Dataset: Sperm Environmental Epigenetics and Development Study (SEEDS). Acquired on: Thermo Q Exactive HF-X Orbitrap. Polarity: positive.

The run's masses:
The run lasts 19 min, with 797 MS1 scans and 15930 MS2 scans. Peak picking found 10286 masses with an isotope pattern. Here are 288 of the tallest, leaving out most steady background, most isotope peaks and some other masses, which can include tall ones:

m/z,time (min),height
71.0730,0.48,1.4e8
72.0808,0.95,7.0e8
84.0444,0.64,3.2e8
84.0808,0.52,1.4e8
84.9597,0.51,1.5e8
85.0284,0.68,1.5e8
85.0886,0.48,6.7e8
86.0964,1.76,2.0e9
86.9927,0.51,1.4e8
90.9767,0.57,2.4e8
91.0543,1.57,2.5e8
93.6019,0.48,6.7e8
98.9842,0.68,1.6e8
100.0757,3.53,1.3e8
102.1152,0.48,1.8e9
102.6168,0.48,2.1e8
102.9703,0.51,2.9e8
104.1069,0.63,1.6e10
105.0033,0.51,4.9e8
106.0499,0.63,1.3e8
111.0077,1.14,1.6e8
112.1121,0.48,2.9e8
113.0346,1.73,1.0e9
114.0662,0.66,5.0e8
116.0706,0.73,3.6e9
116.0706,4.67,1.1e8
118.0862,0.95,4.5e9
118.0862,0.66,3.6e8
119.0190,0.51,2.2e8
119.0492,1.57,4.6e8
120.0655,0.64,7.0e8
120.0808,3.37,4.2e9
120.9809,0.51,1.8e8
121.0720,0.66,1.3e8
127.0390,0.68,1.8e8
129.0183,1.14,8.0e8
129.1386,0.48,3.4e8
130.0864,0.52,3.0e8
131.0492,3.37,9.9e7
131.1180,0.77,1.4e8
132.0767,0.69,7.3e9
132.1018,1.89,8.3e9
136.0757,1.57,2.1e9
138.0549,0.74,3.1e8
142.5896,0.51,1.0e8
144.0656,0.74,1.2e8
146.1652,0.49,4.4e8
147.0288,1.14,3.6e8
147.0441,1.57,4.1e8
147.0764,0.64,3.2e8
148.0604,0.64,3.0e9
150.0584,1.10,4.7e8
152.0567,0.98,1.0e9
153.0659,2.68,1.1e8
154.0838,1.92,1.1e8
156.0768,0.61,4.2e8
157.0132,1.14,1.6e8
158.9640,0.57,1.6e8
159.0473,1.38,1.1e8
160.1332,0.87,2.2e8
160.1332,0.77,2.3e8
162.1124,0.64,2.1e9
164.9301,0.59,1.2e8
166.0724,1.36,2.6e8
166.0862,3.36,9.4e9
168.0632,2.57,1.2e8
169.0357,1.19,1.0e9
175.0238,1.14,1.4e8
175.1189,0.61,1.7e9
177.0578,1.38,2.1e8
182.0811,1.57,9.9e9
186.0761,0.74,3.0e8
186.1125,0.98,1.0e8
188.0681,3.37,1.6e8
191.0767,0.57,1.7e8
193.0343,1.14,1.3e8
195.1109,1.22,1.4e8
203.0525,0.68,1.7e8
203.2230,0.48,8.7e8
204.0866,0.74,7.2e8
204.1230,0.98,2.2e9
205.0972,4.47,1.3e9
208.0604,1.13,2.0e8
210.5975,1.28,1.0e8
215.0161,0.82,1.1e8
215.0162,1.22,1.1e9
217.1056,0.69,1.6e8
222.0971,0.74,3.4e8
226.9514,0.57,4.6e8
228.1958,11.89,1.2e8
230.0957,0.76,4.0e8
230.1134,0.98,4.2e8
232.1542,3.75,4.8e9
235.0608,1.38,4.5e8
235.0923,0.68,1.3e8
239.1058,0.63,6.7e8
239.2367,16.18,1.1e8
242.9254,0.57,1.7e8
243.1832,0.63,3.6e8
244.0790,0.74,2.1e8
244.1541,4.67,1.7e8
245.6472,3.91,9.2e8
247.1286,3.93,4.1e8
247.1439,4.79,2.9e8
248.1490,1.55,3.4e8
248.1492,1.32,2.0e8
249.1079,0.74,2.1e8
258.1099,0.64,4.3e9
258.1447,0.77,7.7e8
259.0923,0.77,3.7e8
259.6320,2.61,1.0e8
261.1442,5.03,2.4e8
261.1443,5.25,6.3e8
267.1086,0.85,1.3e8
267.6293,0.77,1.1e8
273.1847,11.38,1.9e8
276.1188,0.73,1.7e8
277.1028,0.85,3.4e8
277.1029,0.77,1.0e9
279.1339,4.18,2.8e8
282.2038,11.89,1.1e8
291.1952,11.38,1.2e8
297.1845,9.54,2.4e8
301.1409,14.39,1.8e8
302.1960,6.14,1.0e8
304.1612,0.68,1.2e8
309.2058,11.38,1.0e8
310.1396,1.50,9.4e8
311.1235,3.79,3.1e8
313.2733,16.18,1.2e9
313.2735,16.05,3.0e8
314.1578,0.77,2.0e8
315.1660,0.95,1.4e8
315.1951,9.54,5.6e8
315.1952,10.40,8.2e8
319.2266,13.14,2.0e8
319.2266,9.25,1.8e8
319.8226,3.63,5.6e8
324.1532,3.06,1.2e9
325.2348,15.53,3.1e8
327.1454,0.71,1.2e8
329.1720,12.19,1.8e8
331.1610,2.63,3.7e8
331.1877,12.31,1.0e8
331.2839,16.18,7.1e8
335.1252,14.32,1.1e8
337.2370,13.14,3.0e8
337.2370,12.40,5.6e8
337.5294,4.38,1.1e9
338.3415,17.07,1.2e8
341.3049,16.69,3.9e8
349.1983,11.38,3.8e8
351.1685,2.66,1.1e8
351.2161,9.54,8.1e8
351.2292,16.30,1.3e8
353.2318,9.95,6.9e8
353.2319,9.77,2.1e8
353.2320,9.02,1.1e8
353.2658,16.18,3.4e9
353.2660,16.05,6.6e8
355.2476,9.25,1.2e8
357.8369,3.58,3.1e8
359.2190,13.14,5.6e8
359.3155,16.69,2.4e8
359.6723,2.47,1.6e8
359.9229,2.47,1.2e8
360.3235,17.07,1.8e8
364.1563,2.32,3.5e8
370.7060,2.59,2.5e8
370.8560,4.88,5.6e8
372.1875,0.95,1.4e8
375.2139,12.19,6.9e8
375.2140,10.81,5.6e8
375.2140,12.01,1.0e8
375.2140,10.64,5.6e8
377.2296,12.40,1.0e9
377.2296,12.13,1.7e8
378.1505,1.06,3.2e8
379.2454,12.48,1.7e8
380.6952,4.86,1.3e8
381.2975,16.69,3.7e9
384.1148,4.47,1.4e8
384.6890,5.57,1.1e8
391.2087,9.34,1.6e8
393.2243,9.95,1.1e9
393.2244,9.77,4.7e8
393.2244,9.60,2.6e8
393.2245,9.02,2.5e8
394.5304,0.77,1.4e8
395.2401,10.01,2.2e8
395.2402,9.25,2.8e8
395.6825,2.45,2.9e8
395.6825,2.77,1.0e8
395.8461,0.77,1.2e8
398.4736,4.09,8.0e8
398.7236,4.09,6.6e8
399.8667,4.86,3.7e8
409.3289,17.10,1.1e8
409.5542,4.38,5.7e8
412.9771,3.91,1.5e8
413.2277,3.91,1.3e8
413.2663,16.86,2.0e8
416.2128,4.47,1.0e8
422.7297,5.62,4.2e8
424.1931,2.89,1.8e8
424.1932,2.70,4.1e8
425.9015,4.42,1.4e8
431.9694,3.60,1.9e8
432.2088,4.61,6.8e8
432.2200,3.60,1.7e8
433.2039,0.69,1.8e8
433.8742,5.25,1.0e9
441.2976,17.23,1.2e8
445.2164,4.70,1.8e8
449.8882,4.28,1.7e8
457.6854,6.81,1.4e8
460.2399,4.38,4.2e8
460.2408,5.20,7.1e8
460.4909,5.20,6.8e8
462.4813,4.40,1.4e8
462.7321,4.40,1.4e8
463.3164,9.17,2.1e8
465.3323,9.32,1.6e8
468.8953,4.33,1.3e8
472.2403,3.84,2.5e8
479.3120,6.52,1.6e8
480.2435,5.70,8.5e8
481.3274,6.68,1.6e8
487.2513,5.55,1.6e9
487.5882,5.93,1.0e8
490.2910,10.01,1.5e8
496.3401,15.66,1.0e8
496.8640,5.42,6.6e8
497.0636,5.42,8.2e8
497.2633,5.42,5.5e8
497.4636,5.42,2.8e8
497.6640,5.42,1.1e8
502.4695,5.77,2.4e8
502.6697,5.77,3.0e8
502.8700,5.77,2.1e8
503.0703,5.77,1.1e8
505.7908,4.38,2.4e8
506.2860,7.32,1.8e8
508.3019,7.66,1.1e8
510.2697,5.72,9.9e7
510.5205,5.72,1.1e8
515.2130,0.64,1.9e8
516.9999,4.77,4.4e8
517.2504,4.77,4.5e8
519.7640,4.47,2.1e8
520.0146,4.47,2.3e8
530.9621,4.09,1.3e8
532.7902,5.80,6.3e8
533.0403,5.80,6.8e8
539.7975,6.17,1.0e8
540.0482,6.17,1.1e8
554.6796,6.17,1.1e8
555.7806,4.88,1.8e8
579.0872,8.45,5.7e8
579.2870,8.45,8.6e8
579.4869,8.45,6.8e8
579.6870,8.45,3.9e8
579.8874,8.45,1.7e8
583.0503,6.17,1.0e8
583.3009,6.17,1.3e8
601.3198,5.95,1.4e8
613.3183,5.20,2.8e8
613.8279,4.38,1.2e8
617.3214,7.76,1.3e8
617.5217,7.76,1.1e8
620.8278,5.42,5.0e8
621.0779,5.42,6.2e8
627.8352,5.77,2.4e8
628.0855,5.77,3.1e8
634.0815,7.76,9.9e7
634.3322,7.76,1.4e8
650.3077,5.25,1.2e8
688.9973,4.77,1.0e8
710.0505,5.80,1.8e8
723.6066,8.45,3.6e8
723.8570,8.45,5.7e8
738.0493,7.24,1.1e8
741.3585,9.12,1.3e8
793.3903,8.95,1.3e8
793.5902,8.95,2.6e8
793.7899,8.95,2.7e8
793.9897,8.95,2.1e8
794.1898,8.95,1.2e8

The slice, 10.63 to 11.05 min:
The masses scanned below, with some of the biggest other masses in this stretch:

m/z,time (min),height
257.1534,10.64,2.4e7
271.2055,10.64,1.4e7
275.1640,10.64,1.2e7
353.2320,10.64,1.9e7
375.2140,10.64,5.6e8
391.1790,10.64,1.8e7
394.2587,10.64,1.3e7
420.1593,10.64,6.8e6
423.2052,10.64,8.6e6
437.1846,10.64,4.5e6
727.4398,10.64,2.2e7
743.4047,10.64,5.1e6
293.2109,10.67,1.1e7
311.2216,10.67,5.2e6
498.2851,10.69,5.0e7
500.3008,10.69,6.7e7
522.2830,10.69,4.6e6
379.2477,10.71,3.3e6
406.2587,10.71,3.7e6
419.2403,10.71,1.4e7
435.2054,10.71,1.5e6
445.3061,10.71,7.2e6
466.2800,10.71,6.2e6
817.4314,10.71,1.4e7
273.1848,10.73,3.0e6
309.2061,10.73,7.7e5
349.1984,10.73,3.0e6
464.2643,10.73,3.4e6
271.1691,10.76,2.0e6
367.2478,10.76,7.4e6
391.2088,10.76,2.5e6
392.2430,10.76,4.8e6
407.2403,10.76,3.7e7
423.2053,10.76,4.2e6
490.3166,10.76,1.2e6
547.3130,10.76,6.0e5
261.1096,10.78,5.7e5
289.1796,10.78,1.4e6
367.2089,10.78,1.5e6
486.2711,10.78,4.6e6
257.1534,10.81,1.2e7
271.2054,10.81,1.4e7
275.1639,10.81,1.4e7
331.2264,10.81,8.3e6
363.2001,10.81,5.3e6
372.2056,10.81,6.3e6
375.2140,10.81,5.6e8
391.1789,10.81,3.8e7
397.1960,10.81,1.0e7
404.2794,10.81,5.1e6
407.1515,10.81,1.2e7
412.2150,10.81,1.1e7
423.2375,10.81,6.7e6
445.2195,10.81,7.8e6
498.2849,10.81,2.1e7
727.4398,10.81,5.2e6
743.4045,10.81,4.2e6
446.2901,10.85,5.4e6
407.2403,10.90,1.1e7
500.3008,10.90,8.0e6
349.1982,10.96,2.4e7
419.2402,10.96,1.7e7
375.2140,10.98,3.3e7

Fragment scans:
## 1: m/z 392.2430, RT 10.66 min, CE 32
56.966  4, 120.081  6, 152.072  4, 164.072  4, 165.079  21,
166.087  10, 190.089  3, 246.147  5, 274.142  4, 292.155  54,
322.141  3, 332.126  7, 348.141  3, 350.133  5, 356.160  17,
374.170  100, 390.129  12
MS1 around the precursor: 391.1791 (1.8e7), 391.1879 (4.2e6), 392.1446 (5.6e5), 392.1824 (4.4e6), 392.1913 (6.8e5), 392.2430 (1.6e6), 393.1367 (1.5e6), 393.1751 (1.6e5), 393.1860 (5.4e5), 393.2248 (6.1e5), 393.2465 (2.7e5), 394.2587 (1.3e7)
The ion is C22H34NO5+. This ion alone may not settle the call. The spectrum may be mixed.

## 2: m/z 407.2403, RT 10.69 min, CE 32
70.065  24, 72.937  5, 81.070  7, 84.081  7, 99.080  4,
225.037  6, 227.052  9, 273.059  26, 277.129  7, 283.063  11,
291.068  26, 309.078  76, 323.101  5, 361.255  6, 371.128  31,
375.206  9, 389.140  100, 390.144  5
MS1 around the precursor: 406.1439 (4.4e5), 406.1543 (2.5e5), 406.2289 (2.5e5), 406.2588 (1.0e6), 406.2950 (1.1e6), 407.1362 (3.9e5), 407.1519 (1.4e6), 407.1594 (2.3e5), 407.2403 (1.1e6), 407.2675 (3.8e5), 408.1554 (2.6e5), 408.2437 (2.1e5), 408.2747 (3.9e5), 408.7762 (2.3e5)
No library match. Formula: undetermined. Low-mass fragments fit 84.081 C5H10N+, 81.070 C6H9+, 70.065 C4H8N+. Commonly read as 70.065 (proline immonium), though other structures fit. The spectrum may be mixed.

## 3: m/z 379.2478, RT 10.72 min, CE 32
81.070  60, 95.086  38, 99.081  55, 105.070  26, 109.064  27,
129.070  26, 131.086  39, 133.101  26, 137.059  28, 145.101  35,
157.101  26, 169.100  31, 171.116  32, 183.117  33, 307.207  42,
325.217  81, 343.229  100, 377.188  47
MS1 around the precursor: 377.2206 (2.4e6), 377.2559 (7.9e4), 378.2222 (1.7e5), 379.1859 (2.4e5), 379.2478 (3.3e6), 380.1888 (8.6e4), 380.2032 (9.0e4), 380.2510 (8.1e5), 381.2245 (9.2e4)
The ion is C22H35O5+. (p = 1.00).
Peak formulas, by exact mass: m/z 81.070 C6H9+ | m/z 95.086 C7H11+ | m/z 99.081 C6H11O+ | m/z 105.070 C8H9+ | m/z 109.064 C7H9O+ | m/z 129.070 C10H9+ | m/z 131.086 C10H11+ | m/z 133.101 C10H13+ | m/z 137.059 C8H9O2+ | m/z 145.101 C11H13+ | m/z 157.101 C12H13+ | m/z 169.100 C13H13+ | m/z 171.116 C13H15+ | m/z 183.117 C14H15+ | m/z 307.207 C22H27O+ | m/z 325.217 C22H29O2+ (3 H2O lost)

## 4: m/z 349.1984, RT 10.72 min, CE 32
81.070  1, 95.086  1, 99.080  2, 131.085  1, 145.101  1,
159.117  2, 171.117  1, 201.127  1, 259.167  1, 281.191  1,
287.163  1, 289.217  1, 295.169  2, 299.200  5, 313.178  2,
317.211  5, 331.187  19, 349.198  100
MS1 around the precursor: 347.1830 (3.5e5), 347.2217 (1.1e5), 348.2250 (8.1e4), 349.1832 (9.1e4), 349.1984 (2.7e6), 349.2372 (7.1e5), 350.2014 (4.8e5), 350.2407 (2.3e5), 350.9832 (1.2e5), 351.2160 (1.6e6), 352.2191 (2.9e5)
Likely formula C18H30O5 ([M+Na]+, ion C18H30NaO5+).

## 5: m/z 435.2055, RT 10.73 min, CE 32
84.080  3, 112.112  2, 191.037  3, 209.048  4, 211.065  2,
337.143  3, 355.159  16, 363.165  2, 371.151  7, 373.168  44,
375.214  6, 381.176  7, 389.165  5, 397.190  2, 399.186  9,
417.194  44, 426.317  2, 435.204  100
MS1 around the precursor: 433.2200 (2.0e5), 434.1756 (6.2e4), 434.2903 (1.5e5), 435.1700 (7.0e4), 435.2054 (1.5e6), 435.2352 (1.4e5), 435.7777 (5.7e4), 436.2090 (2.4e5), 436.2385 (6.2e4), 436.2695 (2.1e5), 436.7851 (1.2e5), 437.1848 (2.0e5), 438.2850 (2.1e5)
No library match. Formula: undetermined. Precursor loses H2O to 417.194, C2H6O to 389.165. Low-mass fragments fit 84.080 C5H10N+.

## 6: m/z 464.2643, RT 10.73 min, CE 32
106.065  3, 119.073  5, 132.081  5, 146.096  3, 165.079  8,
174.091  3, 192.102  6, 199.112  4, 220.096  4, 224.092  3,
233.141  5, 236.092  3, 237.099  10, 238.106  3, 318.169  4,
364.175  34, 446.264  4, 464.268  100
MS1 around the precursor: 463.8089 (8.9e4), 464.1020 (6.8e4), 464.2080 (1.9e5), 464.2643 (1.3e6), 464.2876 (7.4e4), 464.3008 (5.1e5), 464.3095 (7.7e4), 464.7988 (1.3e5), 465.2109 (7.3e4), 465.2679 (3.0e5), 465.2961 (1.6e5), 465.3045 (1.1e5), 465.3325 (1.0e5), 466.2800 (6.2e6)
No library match. Tentative formulas, best first: C25H38NO7+ 0.85. Assuming C25H38NO7+: fragment formulas: 364.175 C19H26NO6+, 236.092 C12H14NO4+, 224.092 C11H14NO4+, 220.096 C12H14NO3+, 199.112 C14H15O+, 192.102 C11H14NO2+, 174.091 C11H12NO+.

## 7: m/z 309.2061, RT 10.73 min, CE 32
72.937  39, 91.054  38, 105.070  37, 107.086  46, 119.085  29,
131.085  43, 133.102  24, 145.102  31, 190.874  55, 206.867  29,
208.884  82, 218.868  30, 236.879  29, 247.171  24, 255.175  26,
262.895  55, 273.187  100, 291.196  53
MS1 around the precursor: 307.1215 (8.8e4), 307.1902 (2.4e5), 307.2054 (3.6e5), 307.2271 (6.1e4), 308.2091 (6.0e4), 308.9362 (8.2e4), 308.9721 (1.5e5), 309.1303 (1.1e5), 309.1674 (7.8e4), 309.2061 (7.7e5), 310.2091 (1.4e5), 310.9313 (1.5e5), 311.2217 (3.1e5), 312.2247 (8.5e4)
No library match. Formula: undetermined. Precursor loses H2O to 291.196, 3 H2O to 255.175. Low-mass fragments fit 145.102 C11H13+, 133.102 C10H13+, 131.085 C10H11+, 119.085 C9H11+, 107.086 C8H11+, 105.070 C8H9+, 91.054 C7H7+. Commonly read as 91.054 (benzyl or tropylium), though other structures fit.

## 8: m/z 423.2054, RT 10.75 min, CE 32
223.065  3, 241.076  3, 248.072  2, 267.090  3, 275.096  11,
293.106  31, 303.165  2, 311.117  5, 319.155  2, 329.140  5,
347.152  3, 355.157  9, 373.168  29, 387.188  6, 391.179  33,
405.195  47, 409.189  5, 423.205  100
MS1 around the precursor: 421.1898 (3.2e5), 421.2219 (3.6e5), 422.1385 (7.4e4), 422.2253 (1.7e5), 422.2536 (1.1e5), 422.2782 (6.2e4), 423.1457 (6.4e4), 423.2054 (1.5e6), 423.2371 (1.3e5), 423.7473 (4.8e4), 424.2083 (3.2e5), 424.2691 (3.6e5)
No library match. Tentative formulas, best first: C20H31N4O4S+ 0.12. Precursor loses H2O to 405.195, CH4O to 391.179.

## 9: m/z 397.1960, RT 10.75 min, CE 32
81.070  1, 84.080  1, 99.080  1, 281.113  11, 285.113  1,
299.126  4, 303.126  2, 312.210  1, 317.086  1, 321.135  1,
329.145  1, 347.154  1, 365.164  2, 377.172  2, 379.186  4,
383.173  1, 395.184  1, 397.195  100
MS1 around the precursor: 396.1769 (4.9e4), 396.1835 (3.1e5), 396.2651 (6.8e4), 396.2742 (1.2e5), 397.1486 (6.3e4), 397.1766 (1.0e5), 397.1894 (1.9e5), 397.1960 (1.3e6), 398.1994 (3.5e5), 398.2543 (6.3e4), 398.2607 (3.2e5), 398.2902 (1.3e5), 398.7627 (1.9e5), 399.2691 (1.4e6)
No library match. Formula: undetermined. Precursor loses H2O to 379.186. Low-mass fragments fit 99.080 C6H11O+, 84.080 C5H10N+, 81.070 C6H9+.

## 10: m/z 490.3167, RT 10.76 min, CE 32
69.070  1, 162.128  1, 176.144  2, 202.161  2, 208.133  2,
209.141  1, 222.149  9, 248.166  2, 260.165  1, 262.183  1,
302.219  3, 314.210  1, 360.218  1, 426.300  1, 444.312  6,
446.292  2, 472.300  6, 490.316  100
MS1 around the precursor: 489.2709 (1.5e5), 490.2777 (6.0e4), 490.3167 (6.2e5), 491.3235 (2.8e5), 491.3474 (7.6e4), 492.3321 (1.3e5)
The ion is C28H44NO6+. (p = 0.95).
Peak formulas, by exact mass: m/z 69.070 C5H9+ | m/z 162.128 C11H16N+ | m/z 176.144 C12H18N+ | m/z 208.133 C12H18NO2+ | m/z 209.141 C12H19NO2+• | m/z 222.149 C13H20NO2+ | m/z 260.165 C16H22NO2+ | m/z 360.218 C21H30NO4+ (C7H14O2 lost) | m/z 426.300 C27H40NO3+ (CH2O2 + H2O lost) | m/z 444.312 C27H42NO4+ (CH2O2 lost) | m/z 446.292 C26H40NO5+ (C2H4O lost) | m/z 490.316 C28H44NO6+ precursor

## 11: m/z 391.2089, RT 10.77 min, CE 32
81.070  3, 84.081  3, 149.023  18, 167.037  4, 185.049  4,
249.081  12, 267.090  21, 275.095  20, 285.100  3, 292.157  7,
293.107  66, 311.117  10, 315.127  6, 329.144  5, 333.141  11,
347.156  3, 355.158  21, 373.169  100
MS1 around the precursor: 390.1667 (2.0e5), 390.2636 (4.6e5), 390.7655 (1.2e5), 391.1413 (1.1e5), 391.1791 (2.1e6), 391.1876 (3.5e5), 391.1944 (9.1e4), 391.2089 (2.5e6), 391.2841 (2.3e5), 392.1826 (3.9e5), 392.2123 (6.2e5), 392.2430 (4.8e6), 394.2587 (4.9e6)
Tentative composition C20H32NaO6+. This scan alone may not settle the call. The spectrum may be mixed.

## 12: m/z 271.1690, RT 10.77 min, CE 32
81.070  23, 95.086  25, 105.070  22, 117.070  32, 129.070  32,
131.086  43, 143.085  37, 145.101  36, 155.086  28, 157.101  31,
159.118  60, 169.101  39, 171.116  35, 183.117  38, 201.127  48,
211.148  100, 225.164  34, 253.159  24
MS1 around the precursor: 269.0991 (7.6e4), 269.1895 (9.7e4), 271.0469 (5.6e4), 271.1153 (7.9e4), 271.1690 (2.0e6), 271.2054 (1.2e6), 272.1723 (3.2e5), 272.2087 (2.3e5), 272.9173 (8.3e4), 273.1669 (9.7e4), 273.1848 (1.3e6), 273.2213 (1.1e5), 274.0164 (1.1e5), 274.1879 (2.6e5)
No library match. Formula: undetermined. Precursor loses H2O to 253.159, CH2O2 to 225.164, C2H4O2 to 211.148. Low-mass fragments fit 171.116 C13H15+, 169.101 C13H13+, 157.101 C12H13+, 155.086 C12H11+, 145.101 C11H13+, 143.085 C11H11+, 131.086 C10H11+, 129.070 C10H9+, 117.070 C9H9+, 105.070 C8H9+, 95.086 C7H11+, 81.070 C6H9+.

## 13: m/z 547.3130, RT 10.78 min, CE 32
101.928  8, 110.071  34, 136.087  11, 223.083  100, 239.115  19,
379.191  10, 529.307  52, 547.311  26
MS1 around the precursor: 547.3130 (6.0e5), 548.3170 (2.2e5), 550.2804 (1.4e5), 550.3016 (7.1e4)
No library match. Formula: undetermined. Low-mass fragments fit 136.087 C7H10N3+, 110.071 C5H8N3+. Commonly read as 110.071 (histidine immonium), though other structures fit.

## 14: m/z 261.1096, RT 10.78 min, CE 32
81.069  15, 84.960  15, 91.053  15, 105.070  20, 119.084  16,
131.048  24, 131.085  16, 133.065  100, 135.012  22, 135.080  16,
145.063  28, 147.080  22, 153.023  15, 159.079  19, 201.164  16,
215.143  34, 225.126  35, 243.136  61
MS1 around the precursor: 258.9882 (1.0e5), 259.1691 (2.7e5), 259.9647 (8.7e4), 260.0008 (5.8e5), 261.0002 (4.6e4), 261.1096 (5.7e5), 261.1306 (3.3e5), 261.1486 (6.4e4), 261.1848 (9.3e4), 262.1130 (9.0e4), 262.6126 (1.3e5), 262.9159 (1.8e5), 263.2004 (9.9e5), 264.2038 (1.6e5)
Tentative composition C13H18NaO4+. (p = 0.59).
Peak formulas, by exact mass: m/z 81.069 C6H9+ (C7H9NaO4 lost) | m/z 91.053 C7H7+ (C6H11NaO4 lost) | m/z 105.070 C8H9+ (C5H9NaO4 lost) | m/z 131.048 C9H7O+ | m/z 131.085 C10H11+ (C3H7NaO4 lost) | m/z 133.065 C9H9O+ (C4H9NaO3 lost) | m/z 135.080 C9H11O+ (C4H7NaO3 lost) | m/z 145.063 C8H10NaO+ (C5H8O3 lost) | m/z 147.080 C10H11O+ (C3H7NaO3 lost) | m/z 159.079 C9H12NaO+ (C4H6O3 lost)

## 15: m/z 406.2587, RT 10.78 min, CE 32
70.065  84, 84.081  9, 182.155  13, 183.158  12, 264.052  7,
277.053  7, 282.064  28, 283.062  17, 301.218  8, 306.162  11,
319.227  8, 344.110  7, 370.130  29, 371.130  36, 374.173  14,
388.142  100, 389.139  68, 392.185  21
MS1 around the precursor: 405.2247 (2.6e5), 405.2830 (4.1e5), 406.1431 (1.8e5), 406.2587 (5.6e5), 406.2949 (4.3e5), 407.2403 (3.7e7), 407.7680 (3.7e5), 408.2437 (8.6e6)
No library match. Formula: undetermined. Low-mass fragments fit 84.081 C5H10N+, 70.065 C4H8N+. Commonly read as 70.065 (proline immonium), though other structures fit. The spectrum may be mixed.

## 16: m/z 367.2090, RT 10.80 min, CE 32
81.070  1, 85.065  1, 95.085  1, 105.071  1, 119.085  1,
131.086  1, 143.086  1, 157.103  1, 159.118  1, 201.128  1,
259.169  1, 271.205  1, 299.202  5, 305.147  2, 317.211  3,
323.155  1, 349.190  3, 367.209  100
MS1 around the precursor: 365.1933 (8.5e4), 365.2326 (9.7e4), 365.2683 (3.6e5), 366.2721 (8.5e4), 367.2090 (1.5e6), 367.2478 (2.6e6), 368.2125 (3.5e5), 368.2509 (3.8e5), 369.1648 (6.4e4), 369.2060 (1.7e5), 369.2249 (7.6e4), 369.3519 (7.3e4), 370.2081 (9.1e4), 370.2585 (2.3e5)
Tentative composition C18H32NaO6+. (p = 0.56) The spectrum may be mixed.
Peak formulas, by exact mass: m/z 81.070 C6H9+ | m/z 85.065 C5H9O+ | m/z 95.085 C7H11+ | m/z 105.071 C8H9+ | m/z 119.085 C9H11+ | m/z 131.086 C10H11+ | m/z 143.086 C11H11+ | m/z 159.118 C12H15+ | m/z 201.128 C14H17O+ | m/z 259.169 C17H23O2+ | m/z 367.209 C18H32NaO6+ precursor

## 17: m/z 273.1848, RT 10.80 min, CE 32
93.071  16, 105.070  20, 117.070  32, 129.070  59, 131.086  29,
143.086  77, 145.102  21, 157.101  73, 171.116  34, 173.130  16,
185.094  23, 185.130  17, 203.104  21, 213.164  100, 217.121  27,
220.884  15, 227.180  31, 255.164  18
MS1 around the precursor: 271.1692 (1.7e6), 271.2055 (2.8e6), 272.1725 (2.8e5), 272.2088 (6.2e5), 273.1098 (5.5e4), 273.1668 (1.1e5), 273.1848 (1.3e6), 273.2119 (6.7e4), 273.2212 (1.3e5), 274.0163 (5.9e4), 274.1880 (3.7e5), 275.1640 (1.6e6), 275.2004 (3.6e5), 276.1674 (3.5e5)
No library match. Tentative formulas, best first: C18H25O2+ 0.75. Assuming C18H25O2+: fragments: 227.180 C17H23+, 213.164 C16H21+, 171.116 C13H15+, 157.101 C12H13+, 145.102 C11H13+, 143.086 C11H11+, 131.086 C10H11+, 129.070 C10H9+, 117.070 C9H9+, 105.070 C8H9+, 93.071 C7H9+. Precursor loses CH2O2 to 227.180, C4H8 to 217.121, C2H4O2 to 213.164.

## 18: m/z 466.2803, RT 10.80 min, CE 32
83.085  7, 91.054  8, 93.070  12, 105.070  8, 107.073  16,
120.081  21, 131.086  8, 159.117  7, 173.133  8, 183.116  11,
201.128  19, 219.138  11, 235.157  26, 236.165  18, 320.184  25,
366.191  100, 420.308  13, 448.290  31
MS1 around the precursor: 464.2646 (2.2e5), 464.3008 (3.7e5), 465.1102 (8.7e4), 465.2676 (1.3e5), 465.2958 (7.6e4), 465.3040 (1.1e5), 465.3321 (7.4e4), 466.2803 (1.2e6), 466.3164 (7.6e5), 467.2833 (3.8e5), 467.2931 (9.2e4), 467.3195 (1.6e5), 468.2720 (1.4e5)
Likely formula C25H39NO7 ([M+H]+, ion C25H40NO7+). This scan alone may not settle the call. (p = 0.74).
Peak formulas, by exact mass: m/z 83.085 C6H11+ | m/z 91.054 C7H7+ | m/z 93.070 C7H9+ | m/z 105.070 C8H9+ | m/z 107.073 C7H9N+• | m/z 120.081 C8H10N+ | m/z 131.086 C10H11+ | m/z 159.117 C12H15+ | m/z 173.133 C13H17+ | m/z 183.116 C14H15+ | m/z 201.128 C14H17O+ | m/z 219.138 C14H19O2+ | m/z 235.157 C14H21NO2+• | m/z 236.165 C14H22NO2+ | m/z 366.191 C19H28NO6+ (C6H12O lost)

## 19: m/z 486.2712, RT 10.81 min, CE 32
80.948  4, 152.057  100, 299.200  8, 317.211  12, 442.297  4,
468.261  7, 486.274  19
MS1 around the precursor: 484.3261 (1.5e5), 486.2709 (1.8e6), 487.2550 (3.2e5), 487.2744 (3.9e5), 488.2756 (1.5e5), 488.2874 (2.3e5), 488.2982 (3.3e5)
Tentative composition C25H36N5O5+. (p = 0.66).
Peak formulas, by exact mass: m/z 152.057 C5H6N5O+ | m/z 299.200 C20H27O2+ (C5H9N5O3 lost) | m/z 317.211 C20H29O3+ (C5H7N5O2 lost) | m/z 468.261 C25H34N5O4+ (H2O lost) | m/z 486.274 C25H36N5O5+ precursor

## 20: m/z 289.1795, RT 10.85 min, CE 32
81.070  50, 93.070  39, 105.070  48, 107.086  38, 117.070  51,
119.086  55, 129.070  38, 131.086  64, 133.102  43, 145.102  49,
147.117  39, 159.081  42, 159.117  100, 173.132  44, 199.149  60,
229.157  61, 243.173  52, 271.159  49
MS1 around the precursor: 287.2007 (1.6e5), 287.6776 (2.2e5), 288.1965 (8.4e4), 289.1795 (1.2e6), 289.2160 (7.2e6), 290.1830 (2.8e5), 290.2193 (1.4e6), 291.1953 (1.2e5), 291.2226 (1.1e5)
The ion is C18H25O3+. (p = 0.99).
Peak formulas, by exact mass: m/z 81.070 C6H9+ | m/z 93.070 C7H9+ (C11H16O3 lost) | m/z 105.070 C8H9+ (C10H16O3 lost) | m/z 107.086 C8H11+ (C10H14O3 lost) | m/z 117.070 C9H9+ (C9H16O3 lost) | m/z 119.086 C9H11+ (C9H14O3 lost) | m/z 129.070 C10H9+ (C8H16O3 lost) | m/z 131.086 C10H11+ (C8H14O3 lost) | m/z 133.102 C10H13+ (C8H12O3 lost) | m/z 145.102 C11H13+ (C7H12O3 lost) | m/z 147.117 C11H15+ (C7H10O3 lost) | m/z 159.081 C11H11O+ (C7H14O2 lost) | m/z 159.117 C12H15+ (C6H10O3 lost) | m/z 173.132 C13H17+ (C5H8O3 lost) | m/z 199.149 C15H19+ (C3H6O3 lost)

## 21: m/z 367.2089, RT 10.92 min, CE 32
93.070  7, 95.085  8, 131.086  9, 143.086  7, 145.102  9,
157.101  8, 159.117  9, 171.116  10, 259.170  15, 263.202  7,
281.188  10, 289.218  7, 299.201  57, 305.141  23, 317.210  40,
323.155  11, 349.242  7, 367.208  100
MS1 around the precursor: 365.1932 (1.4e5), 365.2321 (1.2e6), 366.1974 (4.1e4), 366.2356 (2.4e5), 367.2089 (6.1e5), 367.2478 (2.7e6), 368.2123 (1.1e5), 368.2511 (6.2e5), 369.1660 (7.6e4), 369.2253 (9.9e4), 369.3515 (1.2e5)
Tentative composition C18H32NaO6+. The spectrum may be mixed.

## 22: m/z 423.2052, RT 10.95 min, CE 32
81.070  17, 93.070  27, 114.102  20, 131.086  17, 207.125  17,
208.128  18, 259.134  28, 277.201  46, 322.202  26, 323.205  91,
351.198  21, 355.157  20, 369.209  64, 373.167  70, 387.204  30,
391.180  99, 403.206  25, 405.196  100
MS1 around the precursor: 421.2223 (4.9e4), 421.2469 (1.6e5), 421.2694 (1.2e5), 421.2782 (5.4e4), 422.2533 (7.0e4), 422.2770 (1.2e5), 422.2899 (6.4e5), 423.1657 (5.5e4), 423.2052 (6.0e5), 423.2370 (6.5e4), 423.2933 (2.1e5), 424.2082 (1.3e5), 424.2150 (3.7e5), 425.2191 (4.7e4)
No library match. Tentative formulas, best first: C20H31N4O4S+ 0.08. Precursor loses CH4O to 391.180. Low-mass fragments fit 131.086 C10H11+, 114.102 C5H12N3+, 93.070 C7H9+, 81.070 C6H9+.

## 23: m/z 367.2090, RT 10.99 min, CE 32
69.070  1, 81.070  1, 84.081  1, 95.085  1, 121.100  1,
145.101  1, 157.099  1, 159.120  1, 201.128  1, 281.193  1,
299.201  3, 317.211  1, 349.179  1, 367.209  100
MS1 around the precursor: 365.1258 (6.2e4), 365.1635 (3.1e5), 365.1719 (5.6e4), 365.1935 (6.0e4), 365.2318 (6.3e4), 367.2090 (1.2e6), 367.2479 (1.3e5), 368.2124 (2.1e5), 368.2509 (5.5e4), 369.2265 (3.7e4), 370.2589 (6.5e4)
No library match. Formula: undetermined. Low-mass fragments fit 84.081 C5H10N+, 81.070 C6H9+, 69.070 C5H9+. Commonly read as 84.081 (lysine or pipecolate immonium), though other structures fit.

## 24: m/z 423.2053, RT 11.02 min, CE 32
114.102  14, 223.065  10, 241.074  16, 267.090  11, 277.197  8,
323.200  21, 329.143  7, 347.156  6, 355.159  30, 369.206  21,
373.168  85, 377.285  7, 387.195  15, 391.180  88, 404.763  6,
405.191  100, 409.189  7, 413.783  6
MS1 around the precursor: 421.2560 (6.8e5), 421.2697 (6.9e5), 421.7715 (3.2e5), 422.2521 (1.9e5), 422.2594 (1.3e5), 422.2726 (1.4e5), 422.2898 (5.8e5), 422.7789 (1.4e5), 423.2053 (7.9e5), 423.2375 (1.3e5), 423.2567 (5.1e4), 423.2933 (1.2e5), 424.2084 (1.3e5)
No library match. Formula: undetermined. Precursor loses CH4O to 391.180. Low-mass fragments fit 114.102 C5H12N3+.

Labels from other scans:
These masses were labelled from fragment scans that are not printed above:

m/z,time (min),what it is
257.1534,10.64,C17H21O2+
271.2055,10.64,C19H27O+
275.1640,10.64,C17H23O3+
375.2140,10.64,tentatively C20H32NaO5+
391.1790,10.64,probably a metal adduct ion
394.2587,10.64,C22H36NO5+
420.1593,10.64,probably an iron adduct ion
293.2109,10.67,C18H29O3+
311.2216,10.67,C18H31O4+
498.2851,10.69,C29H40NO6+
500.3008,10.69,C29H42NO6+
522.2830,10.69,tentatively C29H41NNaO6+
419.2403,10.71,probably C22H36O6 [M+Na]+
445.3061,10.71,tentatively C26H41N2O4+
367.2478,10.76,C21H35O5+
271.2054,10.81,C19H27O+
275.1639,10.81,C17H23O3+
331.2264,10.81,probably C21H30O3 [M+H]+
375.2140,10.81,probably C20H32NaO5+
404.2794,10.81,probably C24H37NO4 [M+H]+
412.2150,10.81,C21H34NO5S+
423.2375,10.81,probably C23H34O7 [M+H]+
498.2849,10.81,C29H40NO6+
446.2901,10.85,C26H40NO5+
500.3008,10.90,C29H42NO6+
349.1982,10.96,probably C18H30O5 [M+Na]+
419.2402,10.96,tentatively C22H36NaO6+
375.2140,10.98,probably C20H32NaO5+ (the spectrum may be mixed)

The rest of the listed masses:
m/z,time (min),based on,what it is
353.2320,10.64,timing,probably [M+H]+ of the molecule that gives 375.2140 (tentatively C20H32O5)
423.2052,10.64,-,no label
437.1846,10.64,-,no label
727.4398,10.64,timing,probably [2M+Na]+ of the molecule that gives 375.2140 (tentatively C20H32O5)
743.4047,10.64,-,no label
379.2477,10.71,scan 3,C22H35O5+
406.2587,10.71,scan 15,no label
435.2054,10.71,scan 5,no label
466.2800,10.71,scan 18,probably C25H39NO7 [M+H]+
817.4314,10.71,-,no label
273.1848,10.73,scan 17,no label
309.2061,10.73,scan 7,no label
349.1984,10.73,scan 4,probably C18H30O5 [M+Na]+
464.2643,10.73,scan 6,no label
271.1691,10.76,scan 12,no label
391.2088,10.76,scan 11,tentatively C20H32NaO6+ (the spectrum may be mixed)
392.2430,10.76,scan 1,probably C22H34NO5+ (the spectrum may be mixed)
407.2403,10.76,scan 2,no label
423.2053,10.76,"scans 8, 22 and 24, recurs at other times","no label (perhaps background, or a peak's tail)"
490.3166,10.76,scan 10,C28H44NO6+
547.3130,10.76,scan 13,no label
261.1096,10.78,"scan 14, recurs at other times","tentatively C13H18NaO4+ (perhaps background, or a peak's tail)"
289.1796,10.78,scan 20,C18H25O3+
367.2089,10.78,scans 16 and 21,tentatively C18H32NaO6+ (the spectrum may be mixed)
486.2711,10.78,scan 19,tentatively C25H36N5O5+
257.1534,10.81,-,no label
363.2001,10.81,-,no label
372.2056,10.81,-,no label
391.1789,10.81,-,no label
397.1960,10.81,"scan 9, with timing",probably [M+2Na-H]+ of the molecule that gives 375.2140 (C20H32O5)
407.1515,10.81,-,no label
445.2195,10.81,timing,probably [M+Na]+ of the molecule that gives 423.2375 (C23H34O7)
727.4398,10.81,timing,probably [2M+Na]+ of the molecule that gives 375.2140 (C20H32O5)
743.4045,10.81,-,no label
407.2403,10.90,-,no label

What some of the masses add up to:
- At 10.64 min, 3 masses probably come from one molecule, C20H32O5: 375.2140 [M+Na]+, 353.2320 [M+H]+ and 727.4398 [2M+Na]+.
- At 10.81 min, 2 masses probably come from one molecule, C23H34O7: 423.2375 [M+H]+ and 445.2195 [M+Na]+.
- At 10.81 min, 3 masses probably come from one molecule, C20H32O5: 375.2140 [M+Na]+, 397.1960 [M+2Na-H]+ and 727.4398 [2M+Na]+.